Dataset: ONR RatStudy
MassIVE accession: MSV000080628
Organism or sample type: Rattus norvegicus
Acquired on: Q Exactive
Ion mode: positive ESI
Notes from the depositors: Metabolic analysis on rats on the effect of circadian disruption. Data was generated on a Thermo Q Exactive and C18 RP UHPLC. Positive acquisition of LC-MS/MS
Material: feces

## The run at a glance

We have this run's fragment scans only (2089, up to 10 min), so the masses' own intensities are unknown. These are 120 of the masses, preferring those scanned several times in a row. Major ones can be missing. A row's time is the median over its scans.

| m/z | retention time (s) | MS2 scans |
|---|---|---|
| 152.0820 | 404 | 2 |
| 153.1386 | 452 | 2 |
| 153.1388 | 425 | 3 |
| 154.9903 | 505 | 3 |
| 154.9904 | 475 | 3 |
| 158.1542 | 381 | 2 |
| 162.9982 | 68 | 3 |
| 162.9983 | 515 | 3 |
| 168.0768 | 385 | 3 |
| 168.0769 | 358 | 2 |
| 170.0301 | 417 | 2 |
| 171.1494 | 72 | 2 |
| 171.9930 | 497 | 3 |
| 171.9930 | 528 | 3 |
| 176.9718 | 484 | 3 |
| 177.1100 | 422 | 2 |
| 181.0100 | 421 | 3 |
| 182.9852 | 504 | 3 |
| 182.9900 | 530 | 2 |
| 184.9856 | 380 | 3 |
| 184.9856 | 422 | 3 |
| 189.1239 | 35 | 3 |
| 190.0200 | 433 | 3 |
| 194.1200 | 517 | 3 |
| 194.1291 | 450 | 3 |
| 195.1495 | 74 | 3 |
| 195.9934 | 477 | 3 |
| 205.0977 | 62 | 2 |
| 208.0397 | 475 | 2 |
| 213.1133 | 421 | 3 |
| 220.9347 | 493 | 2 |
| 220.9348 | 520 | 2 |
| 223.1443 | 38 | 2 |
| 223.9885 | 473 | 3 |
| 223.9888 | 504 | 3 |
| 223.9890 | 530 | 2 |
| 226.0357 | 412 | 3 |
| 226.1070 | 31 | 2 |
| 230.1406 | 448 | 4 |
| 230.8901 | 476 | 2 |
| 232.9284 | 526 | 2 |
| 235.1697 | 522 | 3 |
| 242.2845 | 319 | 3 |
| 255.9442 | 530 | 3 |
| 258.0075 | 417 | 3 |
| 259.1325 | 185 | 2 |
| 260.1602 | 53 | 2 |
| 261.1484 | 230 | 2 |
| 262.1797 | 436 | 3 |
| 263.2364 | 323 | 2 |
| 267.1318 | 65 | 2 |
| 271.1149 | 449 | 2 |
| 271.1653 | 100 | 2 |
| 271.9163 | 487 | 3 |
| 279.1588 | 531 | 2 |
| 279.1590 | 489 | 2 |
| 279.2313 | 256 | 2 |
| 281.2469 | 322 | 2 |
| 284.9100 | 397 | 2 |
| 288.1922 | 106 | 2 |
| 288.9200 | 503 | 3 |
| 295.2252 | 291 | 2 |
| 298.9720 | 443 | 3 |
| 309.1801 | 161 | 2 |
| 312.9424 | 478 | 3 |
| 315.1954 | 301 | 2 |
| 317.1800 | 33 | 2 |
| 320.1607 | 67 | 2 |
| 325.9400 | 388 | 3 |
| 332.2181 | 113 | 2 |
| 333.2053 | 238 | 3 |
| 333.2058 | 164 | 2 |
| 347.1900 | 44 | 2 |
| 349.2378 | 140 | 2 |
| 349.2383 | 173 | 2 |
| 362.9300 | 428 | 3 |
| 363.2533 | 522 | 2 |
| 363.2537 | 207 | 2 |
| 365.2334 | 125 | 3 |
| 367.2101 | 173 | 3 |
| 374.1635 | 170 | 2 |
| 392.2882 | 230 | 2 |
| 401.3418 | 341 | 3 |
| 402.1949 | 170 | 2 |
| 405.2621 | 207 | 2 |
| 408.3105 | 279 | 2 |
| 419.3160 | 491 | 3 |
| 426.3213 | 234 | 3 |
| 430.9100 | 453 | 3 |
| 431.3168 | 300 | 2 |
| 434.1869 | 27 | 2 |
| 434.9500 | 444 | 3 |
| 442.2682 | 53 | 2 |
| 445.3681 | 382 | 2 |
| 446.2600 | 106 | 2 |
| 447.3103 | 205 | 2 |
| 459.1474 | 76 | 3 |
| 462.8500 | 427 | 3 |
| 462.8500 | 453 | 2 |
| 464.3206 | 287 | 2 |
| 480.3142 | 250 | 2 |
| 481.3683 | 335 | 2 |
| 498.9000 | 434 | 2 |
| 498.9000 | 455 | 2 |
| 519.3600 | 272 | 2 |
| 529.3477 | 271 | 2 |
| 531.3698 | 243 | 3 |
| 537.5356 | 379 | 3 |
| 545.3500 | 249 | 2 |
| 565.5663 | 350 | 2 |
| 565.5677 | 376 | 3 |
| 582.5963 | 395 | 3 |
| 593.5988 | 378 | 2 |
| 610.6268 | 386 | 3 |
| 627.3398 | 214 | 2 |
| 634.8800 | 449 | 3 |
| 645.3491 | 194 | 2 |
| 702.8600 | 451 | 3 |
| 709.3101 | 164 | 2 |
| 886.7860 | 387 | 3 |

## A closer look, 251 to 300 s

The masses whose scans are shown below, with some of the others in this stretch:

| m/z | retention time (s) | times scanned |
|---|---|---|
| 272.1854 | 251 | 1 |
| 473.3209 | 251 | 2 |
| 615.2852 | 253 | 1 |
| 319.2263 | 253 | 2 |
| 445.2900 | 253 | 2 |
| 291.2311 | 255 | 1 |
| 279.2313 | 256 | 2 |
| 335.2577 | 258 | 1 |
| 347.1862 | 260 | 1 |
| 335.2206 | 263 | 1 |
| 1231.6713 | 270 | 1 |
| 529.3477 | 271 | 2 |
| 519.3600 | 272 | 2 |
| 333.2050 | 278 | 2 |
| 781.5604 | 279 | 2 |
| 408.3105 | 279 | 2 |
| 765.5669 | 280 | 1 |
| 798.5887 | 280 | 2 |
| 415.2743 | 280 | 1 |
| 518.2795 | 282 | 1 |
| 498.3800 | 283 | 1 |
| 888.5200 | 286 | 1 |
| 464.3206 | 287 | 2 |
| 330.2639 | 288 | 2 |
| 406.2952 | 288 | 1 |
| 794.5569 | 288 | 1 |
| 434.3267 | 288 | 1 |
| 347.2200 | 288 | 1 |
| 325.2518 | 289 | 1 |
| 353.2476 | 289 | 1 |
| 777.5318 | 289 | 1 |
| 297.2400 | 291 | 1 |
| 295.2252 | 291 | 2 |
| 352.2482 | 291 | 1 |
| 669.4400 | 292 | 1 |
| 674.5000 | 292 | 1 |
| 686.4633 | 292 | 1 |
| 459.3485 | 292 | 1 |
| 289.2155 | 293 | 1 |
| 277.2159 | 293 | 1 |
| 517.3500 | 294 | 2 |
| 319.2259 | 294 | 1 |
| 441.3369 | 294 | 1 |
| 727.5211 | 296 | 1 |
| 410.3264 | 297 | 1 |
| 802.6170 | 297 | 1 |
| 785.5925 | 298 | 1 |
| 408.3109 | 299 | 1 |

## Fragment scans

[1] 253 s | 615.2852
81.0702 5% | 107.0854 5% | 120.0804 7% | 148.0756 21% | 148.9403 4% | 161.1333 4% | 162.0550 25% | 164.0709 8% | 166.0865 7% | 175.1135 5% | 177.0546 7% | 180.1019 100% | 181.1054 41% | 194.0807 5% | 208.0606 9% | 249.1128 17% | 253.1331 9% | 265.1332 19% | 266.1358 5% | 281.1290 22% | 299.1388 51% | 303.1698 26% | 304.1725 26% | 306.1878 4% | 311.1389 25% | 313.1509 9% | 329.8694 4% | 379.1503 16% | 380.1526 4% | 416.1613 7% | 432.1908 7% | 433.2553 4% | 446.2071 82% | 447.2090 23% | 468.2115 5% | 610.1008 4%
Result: By mass alone: 120.0804 C8H10N+, 107.0854 C8H11+, 81.0702 C6H9+. No formula scored well. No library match.

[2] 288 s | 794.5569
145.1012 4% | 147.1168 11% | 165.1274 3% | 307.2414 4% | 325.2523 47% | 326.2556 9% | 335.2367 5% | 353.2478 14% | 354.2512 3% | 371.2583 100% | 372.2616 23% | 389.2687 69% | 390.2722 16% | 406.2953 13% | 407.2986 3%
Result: Tentatively 3,12-Diketocholanic acid, CC(CCC(=O)O)C1CCC2C3CCC4CC(=O)CCC4(C)C3CC(=O)C12C (C24H36O4, [2M+NH4]+). This ion alone may not settle the call. (p = 0.56).
Annotated peaks: 147.1168 = C11H15+ | 325.2523 = C23H33O+ | 335.2367 = C24H31O+ | 353.2478 = C24H33O2+ | 371.2583 = C24H35O3+ | 389.2687 = C24H37O4+ | 406.2953 = C24H40NO4+

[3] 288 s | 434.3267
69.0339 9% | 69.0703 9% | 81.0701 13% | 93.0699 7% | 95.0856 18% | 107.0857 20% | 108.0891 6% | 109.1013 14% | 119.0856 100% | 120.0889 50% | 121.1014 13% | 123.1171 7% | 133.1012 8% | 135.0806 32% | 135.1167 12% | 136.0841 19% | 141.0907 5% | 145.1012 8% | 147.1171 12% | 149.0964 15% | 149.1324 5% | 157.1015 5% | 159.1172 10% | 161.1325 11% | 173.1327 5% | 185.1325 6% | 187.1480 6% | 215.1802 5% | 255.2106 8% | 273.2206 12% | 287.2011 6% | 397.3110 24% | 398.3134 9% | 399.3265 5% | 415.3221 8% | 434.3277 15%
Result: Composition C26H44NO4+; not identified further. (p = 0.93).
Annotated peaks: 69.0339 = C4H5O+ | 69.0703 = C5H9+ | 81.0701 = C6H9+ | 93.0699 = C7H9+ | 95.0856 = C7H11+ | 107.0857 = C8H11+ | 109.1013 = C8H13+ | 119.0856 = C9H11+ | 121.1014 = C9H13+ | 123.1171 = C9H15+ | 133.1012 = C10H13+ | 135.0806 = C9H11O+ | 135.1167 = C10H15+ | 141.0907 = C8H13O2+ | 145.1012 = C11H13+ | 147.1171 = C11H15+ | 149.0964 = C10H13O+ | 149.1324 = C11H17+ | 157.1015 = C12H13+ | 159.1172 = C12H15+ | 161.1325 = C12H17+ | 173.1327 = C13H17+ | 185.1325 = C14H17+ | 187.1480 = C14H19+ | 215.1802 = C16H23+ | 255.2106 = C19H27+ | 273.2206 = C19H29O+ | 287.2011 = C19H27O2+ | 434.3277 = C26H44NO4+ (precursor)

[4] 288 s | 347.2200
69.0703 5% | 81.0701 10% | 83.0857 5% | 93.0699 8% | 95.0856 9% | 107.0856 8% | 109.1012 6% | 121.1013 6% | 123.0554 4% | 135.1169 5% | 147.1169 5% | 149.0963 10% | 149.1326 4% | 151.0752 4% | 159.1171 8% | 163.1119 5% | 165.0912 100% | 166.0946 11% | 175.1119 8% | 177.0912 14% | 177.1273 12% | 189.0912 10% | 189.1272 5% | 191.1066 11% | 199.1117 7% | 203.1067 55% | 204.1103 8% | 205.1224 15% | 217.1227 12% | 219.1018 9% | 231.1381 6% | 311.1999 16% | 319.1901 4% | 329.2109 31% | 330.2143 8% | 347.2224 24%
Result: C21H31O4+; most likely C21H30O4 as [M+H]+. No structure assigned. (p = 0.70).
Annotated peaks: 69.0703 = C5H9+ | 81.0701 = C6H9+ | 83.0857 = C6H11+ | 93.0699 = C7H9+ | 95.0856 = C7H11+ | 107.0856 = C8H11+ | 109.1012 = C8H13+ | 121.1013 = C9H13+ | 135.1169 = C10H15+ | 147.1169 = C11H15+ | 149.0963 = C10H13O+ | 149.1326 = C11H17+ | 151.0752 = C9H11O2+ | 159.1171 = C12H15+ | 163.1119 = C11H15O+ | 165.0912 = C10H13O2+ | 175.1119 = C12H15O+ | 177.0912 = C11H13O2+ | 177.1273 = C12H17O+ | 189.0912 = C12H13O2+ | 189.1272 = C13H17O+ | 191.1066 = C12H15O2+ | 199.1117 = C14H15O+ | 203.1067 = C13H15O2+ | 205.1224 = C13H17O2+ | 217.1227 = C14H17O2+ | 219.1018 = C13H15O3+ | 231.1381 = C15H19O2+ | 311.1999 = C21H27O2+ | 319.1901 = C19H27O4+ | 329.2109 = C21H29O3+ | 347.2224 = C21H31O4+ (precursor)

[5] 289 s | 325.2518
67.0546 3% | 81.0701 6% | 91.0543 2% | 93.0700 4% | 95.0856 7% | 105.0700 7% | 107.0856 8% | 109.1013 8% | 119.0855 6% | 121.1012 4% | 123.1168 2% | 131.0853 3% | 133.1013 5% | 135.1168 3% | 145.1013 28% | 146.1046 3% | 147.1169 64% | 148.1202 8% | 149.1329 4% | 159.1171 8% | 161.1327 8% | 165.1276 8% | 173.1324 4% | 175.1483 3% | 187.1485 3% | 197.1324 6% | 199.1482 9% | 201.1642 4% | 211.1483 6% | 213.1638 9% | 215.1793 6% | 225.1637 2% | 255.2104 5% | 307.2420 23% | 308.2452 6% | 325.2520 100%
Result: Composition C23H33O+; not identified further. (p = 0.99).
Annotated peaks: 67.0546 = C5H7+ | 81.0701 = C6H9+ | 93.0700 = C7H9+ | 95.0856 = C7H11+ | 105.0700 = C8H9+ | 107.0856 = C8H11+ | 109.1013 = C8H13+ | 119.0855 = C9H11+ | 121.1012 = C9H13+ | 131.0853 = C10H11+ | 133.1013 = C10H13+ | 135.1168 = C10H15+ | 145.1013 = C11H13+ | 147.1169 = C11H15+ | 149.1329 = C11H17+ | 159.1171 = C12H15+ | 161.1327 = C12H17+ | 165.1276 = C11H17O+ | 173.1324 = C13H17+ | 187.1485 = C14H19+ | 197.1324 = C15H17+ | 199.1482 = C15H19+ | 201.1642 = C15H21+ | 211.1483 = C16H19+ | 213.1638 = C16H21+ | 215.1793 = C16H23+ | 255.2104 = C19H27+ | 307.2420 = C23H31+ | 325.2520 = C23H33O+ (precursor)

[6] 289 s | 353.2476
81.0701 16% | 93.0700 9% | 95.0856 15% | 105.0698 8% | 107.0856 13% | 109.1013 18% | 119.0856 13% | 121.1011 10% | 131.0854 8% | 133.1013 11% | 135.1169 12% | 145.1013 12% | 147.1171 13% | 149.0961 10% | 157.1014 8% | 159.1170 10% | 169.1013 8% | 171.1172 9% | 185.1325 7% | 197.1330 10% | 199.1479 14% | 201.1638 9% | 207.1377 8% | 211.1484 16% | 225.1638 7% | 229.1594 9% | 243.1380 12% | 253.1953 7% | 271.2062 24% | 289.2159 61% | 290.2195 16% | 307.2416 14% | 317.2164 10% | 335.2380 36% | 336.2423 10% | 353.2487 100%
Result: Tentative composition C24H33O2+. (p = 0.79).
Annotated peaks: 81.0701 = C6H9+ | 93.0700 = C7H9+ | 95.0856 = C7H11+ | 105.0698 = C8H9+ | 107.0856 = C8H11+ | 109.1013 = C8H13+ | 119.0856 = C9H11+ | 121.1011 = C9H13+ | 131.0854 = C10H11+ | 133.1013 = C10H13+ | 135.1169 = C10H15+ | 145.1013 = C11H13+ | 147.1171 = C11H15+ | 149.0961 = C10H13O+ | 157.1014 = C12H13+ | 159.1170 = C12H15+ | 169.1013 = C13H13+ | 171.1172 = C13H15+ | 185.1325 = C14H17+ | 197.1330 = C15H17+ | 199.1479 = C15H19+ | 201.1638 = C15H21+ | 207.1377 = C13H19O2+ | 211.1484 = C16H19+ | 225.1638 = C17H21+ | 229.1594 = C16H21O+ | 243.1380 = C16H19O2+ | 253.1953 = C19H25+ | 271.2062 = C19H27O+ | 289.2159 = C19H29O2+ | 307.2416 = C23H31+ | 335.2380 = C24H31O+ | 353.2487 = C24H33O2+ (precursor)

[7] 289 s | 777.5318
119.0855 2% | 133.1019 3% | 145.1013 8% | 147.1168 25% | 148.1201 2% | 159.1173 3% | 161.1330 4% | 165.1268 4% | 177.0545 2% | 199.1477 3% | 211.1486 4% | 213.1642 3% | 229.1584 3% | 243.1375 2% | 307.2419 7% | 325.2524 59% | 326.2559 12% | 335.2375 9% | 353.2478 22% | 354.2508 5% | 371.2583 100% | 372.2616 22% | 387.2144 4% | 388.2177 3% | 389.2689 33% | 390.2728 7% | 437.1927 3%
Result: Comes out with scan 2, and the two masses fit one molecule, C24H36O4, as [2M+NH4]+ there and [2M+H]+ here. That would make the ion C48H73O8+.
Annotated peaks: 145.1013 = C11H13+ | 147.1168 = C11H15+ | 307.2419 = C23H31+ | 325.2524 = C23H33O+ | 335.2375 = C24H31O+ | 353.2478 = C24H33O2+ | 371.2583 = C24H35O3+ | 387.2144 = C23H31O5+ | 389.2689 = C24H37O4+

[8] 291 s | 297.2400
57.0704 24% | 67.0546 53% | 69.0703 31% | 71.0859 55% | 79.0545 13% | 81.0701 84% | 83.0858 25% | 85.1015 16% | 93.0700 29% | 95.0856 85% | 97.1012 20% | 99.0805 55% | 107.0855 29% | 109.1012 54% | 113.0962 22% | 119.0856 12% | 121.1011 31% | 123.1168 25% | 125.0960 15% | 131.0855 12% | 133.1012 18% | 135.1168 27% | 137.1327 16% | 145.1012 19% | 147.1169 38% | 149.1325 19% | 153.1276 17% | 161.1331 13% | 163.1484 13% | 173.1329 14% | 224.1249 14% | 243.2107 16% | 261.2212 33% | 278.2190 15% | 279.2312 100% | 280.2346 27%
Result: Composition C18H33O3+; not identified further. (p = 1.00).
Annotated peaks: 57.0704 = C4H9+ | 67.0546 = C5H7+ | 69.0703 = C5H9+ | 71.0859 = C5H11+ | 79.0545 = C6H7+ | 81.0701 = C6H9+ | 83.0858 = C6H11+ | 85.1015 = C6H13+ | 93.0700 = C7H9+ | 95.0856 = C7H11+ | 97.1012 = C7H13+ | 99.0805 = C6H11O+ | 107.0855 = C8H11+ | 109.1012 = C8H13+ | 113.0962 = C7H13O+ | 119.0856 = C9H11+ | 121.1011 = C9H13+ | 123.1168 = C9H15+ | 125.0960 = C8H13O+ | 131.0855 = C10H11+ | 133.1012 = C10H13+ | 135.1168 = C10H15+ | 137.1327 = C10H17+ | 145.1012 = C11H13+ | 147.1169 = C11H15+ | 149.1325 = C11H17+ | 153.1276 = C10H17O+ | 161.1331 = C12H17+ | 163.1484 = C12H19+ | 243.2107 = C18H27+ | 261.2212 = C18H29O+ | 279.2312 = C18H31O2+

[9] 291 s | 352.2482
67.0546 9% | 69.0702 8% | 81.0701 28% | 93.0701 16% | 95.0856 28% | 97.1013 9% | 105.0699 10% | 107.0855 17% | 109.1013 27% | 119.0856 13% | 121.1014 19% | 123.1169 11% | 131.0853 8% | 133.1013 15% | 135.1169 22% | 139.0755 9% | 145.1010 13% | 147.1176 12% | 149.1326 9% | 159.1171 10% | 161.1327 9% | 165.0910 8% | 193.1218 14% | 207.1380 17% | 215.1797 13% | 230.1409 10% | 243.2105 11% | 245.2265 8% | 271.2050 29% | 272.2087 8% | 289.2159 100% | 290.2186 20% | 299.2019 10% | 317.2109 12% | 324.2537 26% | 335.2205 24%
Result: Composition C20H34NO4+; not identified further. (p = 1.00).
Annotated peaks: 67.0546 = C5H7+ | 69.0702 = C5H9+ | 81.0701 = C6H9+ | 93.0701 = C7H9+ | 95.0856 = C7H11+ | 97.1013 = C7H13+ | 105.0699 = C8H9+ | 107.0855 = C8H11+ | 109.1013 = C8H13+ | 119.0856 = C9H11+ | 121.1014 = C9H13+ | 123.1169 = C9H15+ | 131.0853 = C10H11+ | 133.1013 = C10H13+ | 135.1169 = C10H15+ | 139.0755 = C8H11O2+ | 145.1010 = C11H13+ | 147.1176 = C11H15+ | 149.1326 = C11H17+ | 159.1171 = C12H15+ | 161.1327 = C12H17+ | 165.0910 = C10H13O2+ | 193.1218 = C12H17O2+ | 207.1380 = C13H19O2+ | 215.1797 = C16H23+ | 243.2105 = C18H27+ | 245.2265 = C18H29+ | 271.2050 = C19H27O+ | 289.2159 = C19H29O2+ | 299.2019 = C20H27O2+ | 317.2109 = C20H29O3+ | 324.2537 = C19H34NO3+ | 335.2205 = C20H31O4+

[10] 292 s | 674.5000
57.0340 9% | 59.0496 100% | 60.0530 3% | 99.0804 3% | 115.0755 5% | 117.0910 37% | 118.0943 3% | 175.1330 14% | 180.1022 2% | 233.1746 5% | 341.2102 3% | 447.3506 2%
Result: Best structure, with high confidence: PPG (11), CC(O)COC(C)COC(C)COC(C)COC(C)COC(C)COC(C)COC(C)COC(C)COC(C)COC(C)CO (C33H68O12, [M+NH4]+). (p = 0.94).
Structure candidates for C33H68O12 [M+NH4]+, most likely first: PPG (11), CC(O)COC(C)COC(C)COC(C)COC(C)COC(C)COC(C)COC(C)COC(C)COC(C)COC(C)CO, p=0.94 | other, p=0.06
Annotated peaks: 57.0340 = C3H5O+ | 59.0496 = C3H7O+ | 115.0755 = C6H11O2+ | 117.0910 = C6H13O2+ | 175.1330 = C9H19O3+ | 233.1746 = C12H25O4+

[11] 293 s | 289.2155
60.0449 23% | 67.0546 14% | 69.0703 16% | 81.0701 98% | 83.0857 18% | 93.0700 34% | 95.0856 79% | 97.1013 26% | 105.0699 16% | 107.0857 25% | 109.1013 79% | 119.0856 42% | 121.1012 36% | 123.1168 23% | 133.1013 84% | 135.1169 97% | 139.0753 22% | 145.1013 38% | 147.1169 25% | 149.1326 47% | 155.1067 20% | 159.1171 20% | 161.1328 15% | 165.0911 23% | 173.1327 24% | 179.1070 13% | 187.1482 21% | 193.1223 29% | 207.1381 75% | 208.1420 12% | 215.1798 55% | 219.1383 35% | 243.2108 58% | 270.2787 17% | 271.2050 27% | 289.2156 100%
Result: Composition C19H29O2+; not identified further. (p = 1.00).
Annotated peaks: 67.0546 = C5H7+ | 69.0703 = C5H9+ | 81.0701 = C6H9+ | 83.0857 = C6H11+ | 93.0700 = C7H9+ | 95.0856 = C7H11+ | 97.1013 = C7H13+ | 105.0699 = C8H9+ | 107.0857 = C8H11+ | 109.1013 = C8H13+ | 119.0856 = C9H11+ | 121.1012 = C9H13+ | 123.1168 = C9H15+ | 133.1013 = C10H13+ | 135.1169 = C10H15+ | 139.0753 = C8H11O2+ | 145.1013 = C11H13+ | 147.1169 = C11H15+ | 149.1326 = C11H17+ | 155.1067 = C9H15O2+ | 159.1171 = C12H15+ | 161.1328 = C12H17+ | 165.0911 = C10H13O2+ | 173.1327 = C13H17+ | 179.1070 = C11H15O2+ | 187.1482 = C14H19+ | 193.1223 = C12H17O2+ | 207.1381 = C13H19O2+ | 215.1798 = C16H23+ | 219.1383 = C14H19O2+ | 243.2108 = C18H27+ | 271.2050 = C19H27O+ | 289.2156 = C19H29O2+ (precursor)

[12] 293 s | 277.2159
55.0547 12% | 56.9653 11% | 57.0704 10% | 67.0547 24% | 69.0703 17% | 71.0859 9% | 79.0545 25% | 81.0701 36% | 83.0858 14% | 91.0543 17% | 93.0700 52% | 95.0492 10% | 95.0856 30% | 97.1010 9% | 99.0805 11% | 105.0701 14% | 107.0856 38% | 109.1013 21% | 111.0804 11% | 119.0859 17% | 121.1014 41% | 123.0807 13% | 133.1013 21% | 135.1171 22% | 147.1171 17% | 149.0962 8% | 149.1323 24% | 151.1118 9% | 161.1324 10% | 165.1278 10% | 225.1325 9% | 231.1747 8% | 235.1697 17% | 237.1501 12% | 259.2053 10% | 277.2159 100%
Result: Composition C18H29O2+; not identified further. (p = 1.00). Likely class: Fatty Acyls.
Annotated peaks: 55.0547 = C4H7+ | 57.0704 = C4H9+ | 67.0547 = C5H7+ | 69.0703 = C5H9+ | 71.0859 = C5H11+ | 79.0545 = C6H7+ | 81.0701 = C6H9+ | 83.0858 = C6H11+ | 91.0543 = C7H7+ | 93.0700 = C7H9+ | 95.0492 = C6H7O+ | 95.0856 = C7H11+ | 97.1010 = C7H13+ | 99.0805 = C6H11O+ | 105.0701 = C8H9+ | 107.0856 = C8H11+ | 109.1013 = C8H13+ | 111.0804 = C7H11O+ | 119.0859 = C9H11+ | 121.1014 = C9H13+ | 123.0807 = C8H11O+ | 133.1013 = C10H13+ | 135.1171 = C10H15+ | 147.1171 = C11H15+ | 149.0962 = C10H13O+ | 149.1323 = C11H17+ | 151.1118 = C10H15O+ | 161.1324 = C12H17+ | 165.1278 = C11H17O+ | 231.1747 = C16H23O+ | 235.1697 = C15H23O2+ | 259.2053 = C18H27O+ | 277.2159 = C18H29O2+ (precursor)

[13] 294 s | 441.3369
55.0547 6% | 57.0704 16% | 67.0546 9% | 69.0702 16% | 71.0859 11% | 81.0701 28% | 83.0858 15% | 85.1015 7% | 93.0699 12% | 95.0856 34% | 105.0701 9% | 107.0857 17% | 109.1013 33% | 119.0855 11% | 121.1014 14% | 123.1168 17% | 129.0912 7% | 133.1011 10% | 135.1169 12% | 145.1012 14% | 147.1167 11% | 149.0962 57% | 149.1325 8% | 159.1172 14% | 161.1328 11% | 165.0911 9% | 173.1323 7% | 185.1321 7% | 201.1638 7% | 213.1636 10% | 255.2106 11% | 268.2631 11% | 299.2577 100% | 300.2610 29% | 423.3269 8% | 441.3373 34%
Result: Composition C29H45O3+; not identified further. (p = 0.96).
Annotated peaks: 55.0547 = C4H7+ | 57.0704 = C4H9+ | 67.0546 = C5H7+ | 69.0702 = C5H9+ | 71.0859 = C5H11+ | 81.0701 = C6H9+ | 83.0858 = C6H11+ | 85.1015 = C6H13+ | 93.0699 = C7H9+ | 95.0856 = C7H11+ | 105.0701 = C8H9+ | 107.0857 = C8H11+ | 109.1013 = C8H13+ | 119.0855 = C9H11+ | 121.1014 = C9H13+ | 123.1168 = C9H15+ | 129.0912 = C7H13O2+ | 133.1011 = C10H13+ | 135.1169 = C10H15+ | 145.1012 = C11H13+ | 147.1167 = C11H15+ | 149.0962 = C10H13O+ | 149.1325 = C11H17+ | 159.1172 = C12H15+ | 161.1328 = C12H17+ | 165.0911 = C10H13O2+ | 173.1323 = C13H17+ | 185.1321 = C14H17+ | 201.1638 = C15H21+ | 213.1636 = C16H21+ | 255.2106 = C19H27+ | 299.2577 = C18H35O3+ | 423.3269 = C29H43O2+ | 441.3373 = C29H45O3+ (precursor)

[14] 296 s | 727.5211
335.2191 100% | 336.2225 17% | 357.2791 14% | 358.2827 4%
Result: Ranked ion formulas (unconfirmed): C39H77NaO8P+ 0.15. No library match.

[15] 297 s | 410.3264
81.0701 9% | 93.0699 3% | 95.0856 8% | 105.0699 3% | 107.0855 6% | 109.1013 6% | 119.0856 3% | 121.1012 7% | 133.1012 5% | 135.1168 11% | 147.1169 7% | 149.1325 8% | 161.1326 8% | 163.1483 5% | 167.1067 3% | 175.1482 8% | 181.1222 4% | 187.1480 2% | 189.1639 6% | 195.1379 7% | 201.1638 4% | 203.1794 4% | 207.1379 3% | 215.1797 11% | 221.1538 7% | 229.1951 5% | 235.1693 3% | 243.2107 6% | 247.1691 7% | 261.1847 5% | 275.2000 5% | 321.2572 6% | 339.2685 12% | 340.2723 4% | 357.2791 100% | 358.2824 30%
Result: Neutral formula C24H40O4 ([M+NH4]+); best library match Deoxycholic acid, SMILES CC(CCC(=O)O)C1CCC2C3CCC4CC(O)CCC4(C)C3CC(O)C12C. The isomer ChenoDeoxyCholic acid (CC(CCC(=O)O)C1CCC2C3C(O)CC4CC(O)CCC4(C)C3CCC12C) fits about as well.
Annotated peaks: 81.0701 = C6H9+ | 93.0699 = C7H9+ | 95.0856 = C7H11+ | 105.0699 = C8H9+ | 107.0855 = C8H11+ | 109.1013 = C8H13+ | 119.0856 = C9H11+ | 121.1012 = C9H13+ | 133.1012 = C10H13+ | 135.1168 = C10H15+ | 147.1169 = C11H15+ | 149.1325 = C11H17+ | 161.1326 = C12H17+ | 163.1483 = C12H19+ | 175.1482 = C13H19+ | 181.1222 = C11H17O2+ | 187.1480 = C14H19+ | 189.1639 = C14H21+ | 195.1379 = C12H19O2+ | 201.1638 = C15H21+ | 215.1797 = C16H23+ | 221.1538 = C14H21O2+ | 321.2572 = C24H33+ | 339.2685 = C24H35O+ | 357.2791 = C24H37O2+

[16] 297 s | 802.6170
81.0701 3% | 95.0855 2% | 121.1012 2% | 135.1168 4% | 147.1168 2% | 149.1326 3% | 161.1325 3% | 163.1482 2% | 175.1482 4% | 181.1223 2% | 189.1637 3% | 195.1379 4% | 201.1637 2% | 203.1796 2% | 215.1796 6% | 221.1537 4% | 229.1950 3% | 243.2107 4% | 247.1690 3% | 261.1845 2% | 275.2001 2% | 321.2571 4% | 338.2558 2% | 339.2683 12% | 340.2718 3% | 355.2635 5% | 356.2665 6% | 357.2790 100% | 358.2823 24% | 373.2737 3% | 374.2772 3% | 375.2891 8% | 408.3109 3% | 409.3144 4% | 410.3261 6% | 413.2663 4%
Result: Comes out with scan 15, and the two masses fit one molecule, C24H40O4, as [M+NH4]+ there and [2M+NH4]+ here. The ion is then C48H84NO8+.
Annotated peaks: 135.1168 = C10H15+ | 195.1379 = C12H19O2+ | 215.1796 = C16H23+ | 339.2683 = C24H35O+ | 355.2635 = C24H35O2+ | 357.2790 = C24H37O2+ | 375.2891 = C24H39O3+ | 410.3261 = C24H44NO4+

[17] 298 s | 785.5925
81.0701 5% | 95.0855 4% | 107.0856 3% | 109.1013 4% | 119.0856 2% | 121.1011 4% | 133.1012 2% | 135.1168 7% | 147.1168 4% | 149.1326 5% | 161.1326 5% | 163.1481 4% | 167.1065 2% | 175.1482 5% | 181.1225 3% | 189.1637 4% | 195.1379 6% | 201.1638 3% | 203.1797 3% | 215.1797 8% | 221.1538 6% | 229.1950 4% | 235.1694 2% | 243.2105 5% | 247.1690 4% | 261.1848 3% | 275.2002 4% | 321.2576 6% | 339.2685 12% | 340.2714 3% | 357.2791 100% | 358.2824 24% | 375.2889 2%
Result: Appears at about the same time as scan 15, and the two masses fit one molecule, C24H40O4, as [M+NH4]+ there and [2M+H]+ here. That would make the ion C48H81O8+.
Annotated peaks: 81.0701 = C6H9+ | 95.0855 = C7H11+ | 109.1013 = C8H13+ | 135.1168 = C10H15+ | 147.1168 = C11H15+ | 149.1326 = C11H17+ | 161.1326 = C12H17+ | 175.1482 = C13H19+ | 189.1637 = C14H21+ | 195.1379 = C12H19O2+ | 215.1797 = C16H23+ | 221.1538 = C14H21O2+ | 229.1950 = C17H25+ | 243.2105 = C18H27+ | 247.1690 = C16H23O2+ | 321.2576 = C24H33+ | 339.2685 = C24H35O+ | 357.2791 = C24H37O2+

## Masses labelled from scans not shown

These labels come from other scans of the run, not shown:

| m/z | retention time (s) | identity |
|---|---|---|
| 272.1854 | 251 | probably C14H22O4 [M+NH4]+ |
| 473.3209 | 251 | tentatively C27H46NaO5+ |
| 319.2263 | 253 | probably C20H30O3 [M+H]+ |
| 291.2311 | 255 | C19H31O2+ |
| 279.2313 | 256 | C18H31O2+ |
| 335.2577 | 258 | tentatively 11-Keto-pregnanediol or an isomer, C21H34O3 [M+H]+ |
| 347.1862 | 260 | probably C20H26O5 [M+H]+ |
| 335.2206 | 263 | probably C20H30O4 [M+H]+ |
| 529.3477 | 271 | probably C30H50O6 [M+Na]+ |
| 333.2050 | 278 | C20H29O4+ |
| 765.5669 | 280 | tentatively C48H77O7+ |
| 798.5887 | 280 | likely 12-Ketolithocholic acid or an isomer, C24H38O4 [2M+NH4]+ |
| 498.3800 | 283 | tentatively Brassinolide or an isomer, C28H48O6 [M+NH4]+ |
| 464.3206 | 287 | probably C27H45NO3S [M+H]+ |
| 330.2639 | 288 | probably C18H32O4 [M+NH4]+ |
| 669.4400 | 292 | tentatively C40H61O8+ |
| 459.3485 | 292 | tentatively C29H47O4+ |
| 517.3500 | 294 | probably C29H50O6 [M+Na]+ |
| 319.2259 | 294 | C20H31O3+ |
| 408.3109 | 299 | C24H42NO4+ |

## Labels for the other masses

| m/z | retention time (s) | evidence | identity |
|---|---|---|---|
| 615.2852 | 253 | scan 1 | unlabelled |
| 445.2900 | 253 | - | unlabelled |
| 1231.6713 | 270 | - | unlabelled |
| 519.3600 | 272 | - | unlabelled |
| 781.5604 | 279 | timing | probably [2M+H]+ of the molecule that gives 798.5887 (likely 12-Ketolithocholic acid or an isomer) |
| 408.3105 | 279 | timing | probably [M+NH4]+ of the molecule that gives 798.5887 (likely 12-Ketolithocholic acid or an isomer) |
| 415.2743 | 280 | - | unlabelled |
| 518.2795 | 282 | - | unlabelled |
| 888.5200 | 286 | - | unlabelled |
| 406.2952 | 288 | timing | probably [M+NH4]+ of the molecule that gives 794.5569 (tentatively 3,12-Diketocholanic acid) |
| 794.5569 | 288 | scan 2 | tentatively 3,12-Diketocholanic acid, C24H36O4 [2M+NH4]+ |
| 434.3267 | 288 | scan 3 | C26H44NO4+ |
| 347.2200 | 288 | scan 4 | probably C21H30O4 [M+H]+ |
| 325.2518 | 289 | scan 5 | C23H33O+ |
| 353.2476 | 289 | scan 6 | tentatively C24H33O2+ |
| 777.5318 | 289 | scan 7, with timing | probably [2M+H]+ of the molecule that gives 794.5569 (tentatively 3,12-Diketocholanic acid) |
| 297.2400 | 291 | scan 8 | C18H33O3+ |
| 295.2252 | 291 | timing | probably [M+H-H2O]+ of the molecule that gives 330.2639 (C18H32O4) |
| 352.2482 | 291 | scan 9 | C20H34NO4+ |
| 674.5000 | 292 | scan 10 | PPG (11), C33H68O12 [M+NH4]+, usually a lab contaminant |
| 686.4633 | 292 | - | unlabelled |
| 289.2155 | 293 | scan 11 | C19H29O2+ |
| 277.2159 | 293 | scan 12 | C18H29O2+ |
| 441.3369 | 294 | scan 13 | C29H45O3+ |
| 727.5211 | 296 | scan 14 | unlabelled |
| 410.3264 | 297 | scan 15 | putatively Deoxycholic acid or an isomer, C24H40O4 [M+NH4]+ |
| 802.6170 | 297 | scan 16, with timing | probably [2M+NH4]+ of the molecule that gives 410.3264 (putatively Deoxycholic acid or an isomer) |
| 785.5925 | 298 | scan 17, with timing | probably [2M+H]+ of the molecule that gives 410.3264 (putatively Deoxycholic acid or an isomer) |

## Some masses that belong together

- At 280 s, 3 masses probably come from one molecule, likely 12-Ketolithocholic acid or an isomer (C24H38O4): 798.5887 [2M+NH4]+, 408.3105 [M+NH4]+ and 781.5604 [2M+H]+.
- At 288 s, 2 masses probably come from one molecule, C18H32O4: 330.2639 [M+NH4]+ and 295.2252 [M+H-H2O]+.
- At 288 s, 3 masses probably come from one molecule, tentatively 3,12-Diketocholanic acid (C24H36O4): 794.5569 [2M+NH4]+, 406.2952 [M+NH4]+ and 777.5318 [2M+H]+.
- At 297 s, 3 masses probably come from one molecule, putatively Deoxycholic acid or an isomer (C24H40O4): 410.3264 [M+NH4]+, 785.5925 [2M+H]+ and 802.6170 [2M+NH4]+.